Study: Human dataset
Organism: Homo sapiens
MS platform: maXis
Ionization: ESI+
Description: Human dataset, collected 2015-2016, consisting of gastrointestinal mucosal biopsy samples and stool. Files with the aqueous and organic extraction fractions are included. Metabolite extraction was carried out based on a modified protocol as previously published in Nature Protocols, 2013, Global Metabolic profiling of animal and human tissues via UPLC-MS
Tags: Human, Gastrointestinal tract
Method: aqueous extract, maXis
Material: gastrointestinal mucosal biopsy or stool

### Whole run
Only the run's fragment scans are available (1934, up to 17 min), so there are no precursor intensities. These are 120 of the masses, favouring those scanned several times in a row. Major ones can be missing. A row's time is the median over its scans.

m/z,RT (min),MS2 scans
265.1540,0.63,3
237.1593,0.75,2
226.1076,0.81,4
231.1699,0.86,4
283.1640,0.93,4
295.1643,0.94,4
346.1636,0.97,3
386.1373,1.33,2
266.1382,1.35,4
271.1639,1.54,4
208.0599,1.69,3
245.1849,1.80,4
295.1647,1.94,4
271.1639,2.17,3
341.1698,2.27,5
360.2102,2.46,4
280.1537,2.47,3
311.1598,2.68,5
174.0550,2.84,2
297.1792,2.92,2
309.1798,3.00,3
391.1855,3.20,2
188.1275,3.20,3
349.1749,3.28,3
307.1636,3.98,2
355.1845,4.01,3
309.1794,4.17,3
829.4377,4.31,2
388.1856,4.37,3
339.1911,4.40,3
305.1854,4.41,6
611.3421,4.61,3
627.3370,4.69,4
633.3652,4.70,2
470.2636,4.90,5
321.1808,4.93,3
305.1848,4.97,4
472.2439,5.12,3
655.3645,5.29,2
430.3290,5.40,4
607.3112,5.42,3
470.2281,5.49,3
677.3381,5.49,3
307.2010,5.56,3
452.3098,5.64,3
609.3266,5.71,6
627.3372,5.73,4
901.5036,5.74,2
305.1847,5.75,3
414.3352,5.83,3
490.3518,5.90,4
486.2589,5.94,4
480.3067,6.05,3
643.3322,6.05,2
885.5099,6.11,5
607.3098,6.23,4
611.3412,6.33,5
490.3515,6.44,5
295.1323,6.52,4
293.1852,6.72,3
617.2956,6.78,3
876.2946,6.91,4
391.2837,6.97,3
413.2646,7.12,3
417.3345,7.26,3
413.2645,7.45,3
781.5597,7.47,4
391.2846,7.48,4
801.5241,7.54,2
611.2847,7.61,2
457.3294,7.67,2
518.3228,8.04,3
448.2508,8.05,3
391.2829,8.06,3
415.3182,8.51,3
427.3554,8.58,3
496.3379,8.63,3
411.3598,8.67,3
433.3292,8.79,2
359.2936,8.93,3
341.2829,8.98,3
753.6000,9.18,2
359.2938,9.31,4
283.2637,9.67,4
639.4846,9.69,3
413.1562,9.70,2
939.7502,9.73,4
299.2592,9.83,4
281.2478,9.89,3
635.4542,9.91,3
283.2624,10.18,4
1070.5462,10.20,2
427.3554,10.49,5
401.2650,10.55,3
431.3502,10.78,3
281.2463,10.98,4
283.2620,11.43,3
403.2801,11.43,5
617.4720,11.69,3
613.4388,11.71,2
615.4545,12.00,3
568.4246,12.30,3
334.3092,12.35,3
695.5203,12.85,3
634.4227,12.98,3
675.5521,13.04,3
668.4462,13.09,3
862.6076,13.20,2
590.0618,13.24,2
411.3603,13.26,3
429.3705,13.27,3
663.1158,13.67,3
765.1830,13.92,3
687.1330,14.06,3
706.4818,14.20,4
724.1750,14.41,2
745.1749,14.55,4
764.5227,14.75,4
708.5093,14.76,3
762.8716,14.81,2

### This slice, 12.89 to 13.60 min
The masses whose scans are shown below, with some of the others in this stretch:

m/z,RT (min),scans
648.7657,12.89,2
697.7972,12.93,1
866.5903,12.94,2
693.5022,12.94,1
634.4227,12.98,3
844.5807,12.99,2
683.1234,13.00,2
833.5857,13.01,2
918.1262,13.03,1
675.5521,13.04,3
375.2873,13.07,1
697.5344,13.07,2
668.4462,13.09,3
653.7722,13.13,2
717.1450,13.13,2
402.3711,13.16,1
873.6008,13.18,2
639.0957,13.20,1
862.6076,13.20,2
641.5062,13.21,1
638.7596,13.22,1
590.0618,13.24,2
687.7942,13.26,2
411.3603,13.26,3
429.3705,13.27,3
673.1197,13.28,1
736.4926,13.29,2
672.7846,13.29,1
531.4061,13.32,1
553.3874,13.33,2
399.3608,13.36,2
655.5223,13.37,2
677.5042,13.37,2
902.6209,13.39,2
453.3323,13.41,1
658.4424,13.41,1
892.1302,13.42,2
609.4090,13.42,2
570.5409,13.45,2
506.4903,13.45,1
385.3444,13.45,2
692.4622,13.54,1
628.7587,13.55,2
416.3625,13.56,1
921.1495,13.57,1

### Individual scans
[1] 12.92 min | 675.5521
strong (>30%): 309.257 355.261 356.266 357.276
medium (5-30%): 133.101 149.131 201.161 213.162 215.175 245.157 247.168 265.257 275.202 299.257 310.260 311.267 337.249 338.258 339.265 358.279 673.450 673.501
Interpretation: Tentative composition C42H75O6+. A better scan would help confirm this.

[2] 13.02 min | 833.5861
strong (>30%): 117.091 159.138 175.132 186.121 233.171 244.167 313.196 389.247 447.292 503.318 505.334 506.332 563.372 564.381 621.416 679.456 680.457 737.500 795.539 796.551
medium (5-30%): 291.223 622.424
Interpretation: Low-mass fragments fit 159.138 C9H19O2+, 117.091 C6H13O2+.

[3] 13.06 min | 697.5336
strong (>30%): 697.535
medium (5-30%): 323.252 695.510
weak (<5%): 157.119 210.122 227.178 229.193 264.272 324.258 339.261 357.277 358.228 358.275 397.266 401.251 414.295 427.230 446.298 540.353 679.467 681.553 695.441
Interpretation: Tentative composition C42H74NaO6+. Another ion of the same compound would help confirm this.

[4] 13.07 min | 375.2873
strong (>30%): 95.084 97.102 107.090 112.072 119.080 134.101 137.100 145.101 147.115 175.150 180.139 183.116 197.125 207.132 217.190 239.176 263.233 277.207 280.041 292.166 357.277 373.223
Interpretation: Tentative composition C24H39O3+. Some main peaks are unassigned, so the spectrum may be mixed.

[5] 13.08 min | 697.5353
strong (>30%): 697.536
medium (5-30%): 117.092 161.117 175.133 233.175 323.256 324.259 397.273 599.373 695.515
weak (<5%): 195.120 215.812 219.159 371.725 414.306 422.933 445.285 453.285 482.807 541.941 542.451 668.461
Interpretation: Tentative composition C42H74NaO6+. Another ion of the same compound would help confirm this.

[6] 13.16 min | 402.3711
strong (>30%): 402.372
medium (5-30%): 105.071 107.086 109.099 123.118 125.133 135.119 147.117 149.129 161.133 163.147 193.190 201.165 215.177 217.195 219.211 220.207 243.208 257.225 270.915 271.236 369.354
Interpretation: Tentative composition C27H48NO+.

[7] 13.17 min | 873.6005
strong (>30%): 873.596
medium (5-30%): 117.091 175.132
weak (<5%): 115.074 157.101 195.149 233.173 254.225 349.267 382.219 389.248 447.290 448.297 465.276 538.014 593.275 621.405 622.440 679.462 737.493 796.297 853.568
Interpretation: Low-mass fragments fit 157.101 C12H13+, 117.091 C6H13O2+.

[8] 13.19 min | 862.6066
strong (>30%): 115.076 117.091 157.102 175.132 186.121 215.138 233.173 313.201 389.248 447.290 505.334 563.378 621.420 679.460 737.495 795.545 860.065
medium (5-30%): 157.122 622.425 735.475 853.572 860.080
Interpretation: Low-mass fragments fit 157.102 C12H13+, 117.091 C6H13O2+, 115.076 C6H11O2+.

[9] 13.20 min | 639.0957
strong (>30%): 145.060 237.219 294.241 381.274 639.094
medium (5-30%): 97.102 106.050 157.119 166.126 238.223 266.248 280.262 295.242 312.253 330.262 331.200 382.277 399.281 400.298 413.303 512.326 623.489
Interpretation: Low-mass fragments fit 106.050 C3H8NO3+, 97.102 C7H13+.

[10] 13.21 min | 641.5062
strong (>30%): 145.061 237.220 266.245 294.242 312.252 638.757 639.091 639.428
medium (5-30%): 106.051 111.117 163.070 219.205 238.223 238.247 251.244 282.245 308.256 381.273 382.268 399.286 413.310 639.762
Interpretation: [M+H]+ of C36H68N2O7; a weak lead is CCCCCCCCCCCC(=O)OC(CCCCCCCCCC)CCCCCCCC(=O)NCC(=O)NC(CO)C(=O)O or something close to it. Likely class: Carboxylic acids and derivatives.
Fragment ions: 399.286 C21H39N2O5+; 312.252 C18H34NO3+; 294.242 C18H32NO2+; 237.220 C16H29O+; 163.070 C5H11N2O4+; 145.061 C5H9N2O3+; 111.117 C8H15+

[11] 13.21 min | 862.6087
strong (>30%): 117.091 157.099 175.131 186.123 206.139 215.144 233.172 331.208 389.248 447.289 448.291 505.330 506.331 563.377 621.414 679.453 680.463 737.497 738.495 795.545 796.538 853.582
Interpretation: Low-mass fragments fit 117.091 C6H13O2+.

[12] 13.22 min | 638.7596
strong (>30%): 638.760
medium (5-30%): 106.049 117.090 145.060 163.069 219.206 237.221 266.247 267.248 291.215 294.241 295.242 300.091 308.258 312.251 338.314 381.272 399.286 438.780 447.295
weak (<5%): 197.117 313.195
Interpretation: Low-mass fragments fit 145.060 C5H9N2O3+, 106.049 C3H8NO3+.

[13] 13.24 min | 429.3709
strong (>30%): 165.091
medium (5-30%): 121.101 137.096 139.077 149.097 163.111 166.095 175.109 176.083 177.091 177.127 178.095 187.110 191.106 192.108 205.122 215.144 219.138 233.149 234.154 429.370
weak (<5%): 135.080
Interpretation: Likely formula C29H48O2 ([M+H]+, ion C29H49O2+). Likely class: Prenol lipids.
Fragment ions: 429.370 C29H49O2+ (precursor); 219.138 C14H19O2+; 205.122 C13H17O2+; 191.106 C12H15O2+; 177.127 C12H17O+; 177.091 C11H13O2+; 165.091 C10H13O2+; 163.111 C11H15O+; 137.096 C9H13O+; 135.080 C9H11O+; 121.101 C9H13+

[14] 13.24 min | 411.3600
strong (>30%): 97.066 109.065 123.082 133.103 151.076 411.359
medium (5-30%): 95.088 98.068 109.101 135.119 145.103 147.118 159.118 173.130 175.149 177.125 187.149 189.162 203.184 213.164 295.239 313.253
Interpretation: Tentative composition C29H47O+.

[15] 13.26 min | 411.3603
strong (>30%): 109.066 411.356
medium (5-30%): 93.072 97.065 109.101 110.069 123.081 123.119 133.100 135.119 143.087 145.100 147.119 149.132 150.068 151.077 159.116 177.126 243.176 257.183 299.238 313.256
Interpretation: Tentative composition C29H47O+.

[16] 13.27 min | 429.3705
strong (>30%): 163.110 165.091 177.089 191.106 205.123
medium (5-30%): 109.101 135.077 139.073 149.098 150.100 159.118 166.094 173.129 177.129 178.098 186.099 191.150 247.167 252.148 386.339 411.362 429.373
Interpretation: Ion formula C29H49O2+; adduct and structure open.

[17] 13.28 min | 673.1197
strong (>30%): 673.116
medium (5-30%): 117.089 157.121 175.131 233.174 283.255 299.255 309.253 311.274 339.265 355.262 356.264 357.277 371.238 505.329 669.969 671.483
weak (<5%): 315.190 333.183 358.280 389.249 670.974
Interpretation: No confident match or formula.

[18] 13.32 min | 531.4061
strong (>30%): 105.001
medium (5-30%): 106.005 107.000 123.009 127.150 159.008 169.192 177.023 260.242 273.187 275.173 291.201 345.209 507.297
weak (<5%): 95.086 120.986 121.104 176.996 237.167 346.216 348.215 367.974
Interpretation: Likely formula C30H58O5S ([M+H]+, ion C30H59O5S+). Likely class: Carboxylic acids and derivatives.
Fragment ions: 345.209 C18H33O4S+; 273.187 C15H29O2S+; 237.167 C15H25S+; 105.001 C3H5O2S+; 95.086 C7H11+
Ranked candidates for C30H58O5S [M+H]+: Didodecyl 3,3'-sulphinylbispropionate, CCCCCCCCCCCCOC(=O)CC[S+]([O-])CCC(=O)OCCCCCCCCCCCC, p=0.21; CCCCCCCCCCCCOC(=O)CCSCCC(=O)OCCCCCCC(O)CCCCC, p=0.04; none of these, p=0.75

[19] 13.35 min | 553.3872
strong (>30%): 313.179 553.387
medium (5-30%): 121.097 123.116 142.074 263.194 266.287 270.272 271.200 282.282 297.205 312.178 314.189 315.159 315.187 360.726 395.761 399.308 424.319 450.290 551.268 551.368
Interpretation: Elutes with scan 18, and together they fit one molecule, C30H58O5S, as [M+H]+ there and [M+Na]+ here. That would make the ion C30H58NaO5S+.

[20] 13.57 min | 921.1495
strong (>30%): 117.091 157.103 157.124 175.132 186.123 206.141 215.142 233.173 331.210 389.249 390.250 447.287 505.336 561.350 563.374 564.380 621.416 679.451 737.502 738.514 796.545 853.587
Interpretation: Low-mass fragments fit 117.091 C6H13O2+.

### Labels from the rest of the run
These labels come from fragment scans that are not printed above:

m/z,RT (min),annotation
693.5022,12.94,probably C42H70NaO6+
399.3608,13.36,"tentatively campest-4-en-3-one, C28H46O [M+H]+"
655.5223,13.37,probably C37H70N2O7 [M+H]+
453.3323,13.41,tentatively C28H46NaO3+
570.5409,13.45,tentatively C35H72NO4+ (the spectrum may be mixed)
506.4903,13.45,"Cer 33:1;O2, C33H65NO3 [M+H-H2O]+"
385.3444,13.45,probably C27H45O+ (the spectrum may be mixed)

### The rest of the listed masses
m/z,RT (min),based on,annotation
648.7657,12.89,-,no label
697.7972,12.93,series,"probably an ethoxylated polymer, in a series with steps of C2H4O"
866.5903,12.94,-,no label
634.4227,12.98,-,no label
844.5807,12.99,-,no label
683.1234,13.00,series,"probably an ethoxylated polymer, in a series with steps of C2H4O"
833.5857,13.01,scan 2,no label
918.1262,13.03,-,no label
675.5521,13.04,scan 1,tentatively C42H75O6+
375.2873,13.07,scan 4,tentatively C24H39O3+ (the spectrum may be mixed)
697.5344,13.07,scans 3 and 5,tentatively C42H74NaO6+
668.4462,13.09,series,"probably an ethoxylated polymer, in a series with steps of C2H4O"
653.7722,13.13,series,"probably an ethoxylated polymer, in a series with steps of C2H4O"
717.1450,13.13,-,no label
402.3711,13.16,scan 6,tentatively C27H48NO+
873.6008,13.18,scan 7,no label
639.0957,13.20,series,"probably an ethoxylated polymer, in a series with steps of C2H4O"
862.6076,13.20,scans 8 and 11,no label
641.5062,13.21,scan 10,"tentatively CCCCCCCCCCCC(=O)OC(CCCCCCCCCC)CCCCCCCC(=O)NCC(=O)NC(CO)C(=O)O or an isomer, C36H68N2O7 [M+H]+"
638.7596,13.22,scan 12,no label
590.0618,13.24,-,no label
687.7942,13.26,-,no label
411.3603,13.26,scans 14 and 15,tentatively C29H47O+
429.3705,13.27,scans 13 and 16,probably C29H48O2 [M+H]+
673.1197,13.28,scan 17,no label
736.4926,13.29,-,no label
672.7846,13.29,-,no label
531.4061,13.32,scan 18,probably C30H58O5S [M+H]+
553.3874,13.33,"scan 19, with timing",probably [M+Na]+ of the molecule that gives 531.4061 (C30H58O5S)
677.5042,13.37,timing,probably [M+Na]+ of the molecule that gives 655.5223 (C37H70N2O7)
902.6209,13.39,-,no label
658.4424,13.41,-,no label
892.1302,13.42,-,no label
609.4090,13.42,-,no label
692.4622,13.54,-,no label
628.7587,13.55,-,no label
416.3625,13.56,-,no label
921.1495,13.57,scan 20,no label

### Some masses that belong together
- At 13.32 min, 2 masses probably come from one molecule, C30H58O5S: 531.4061 [M+H]+ and 553.3874 [M+Na]+.
- At 13.37 min, 2 masses probably come from one molecule, C37H70N2O7: 655.5223 [M+H]+ and 677.5042 [M+Na]+.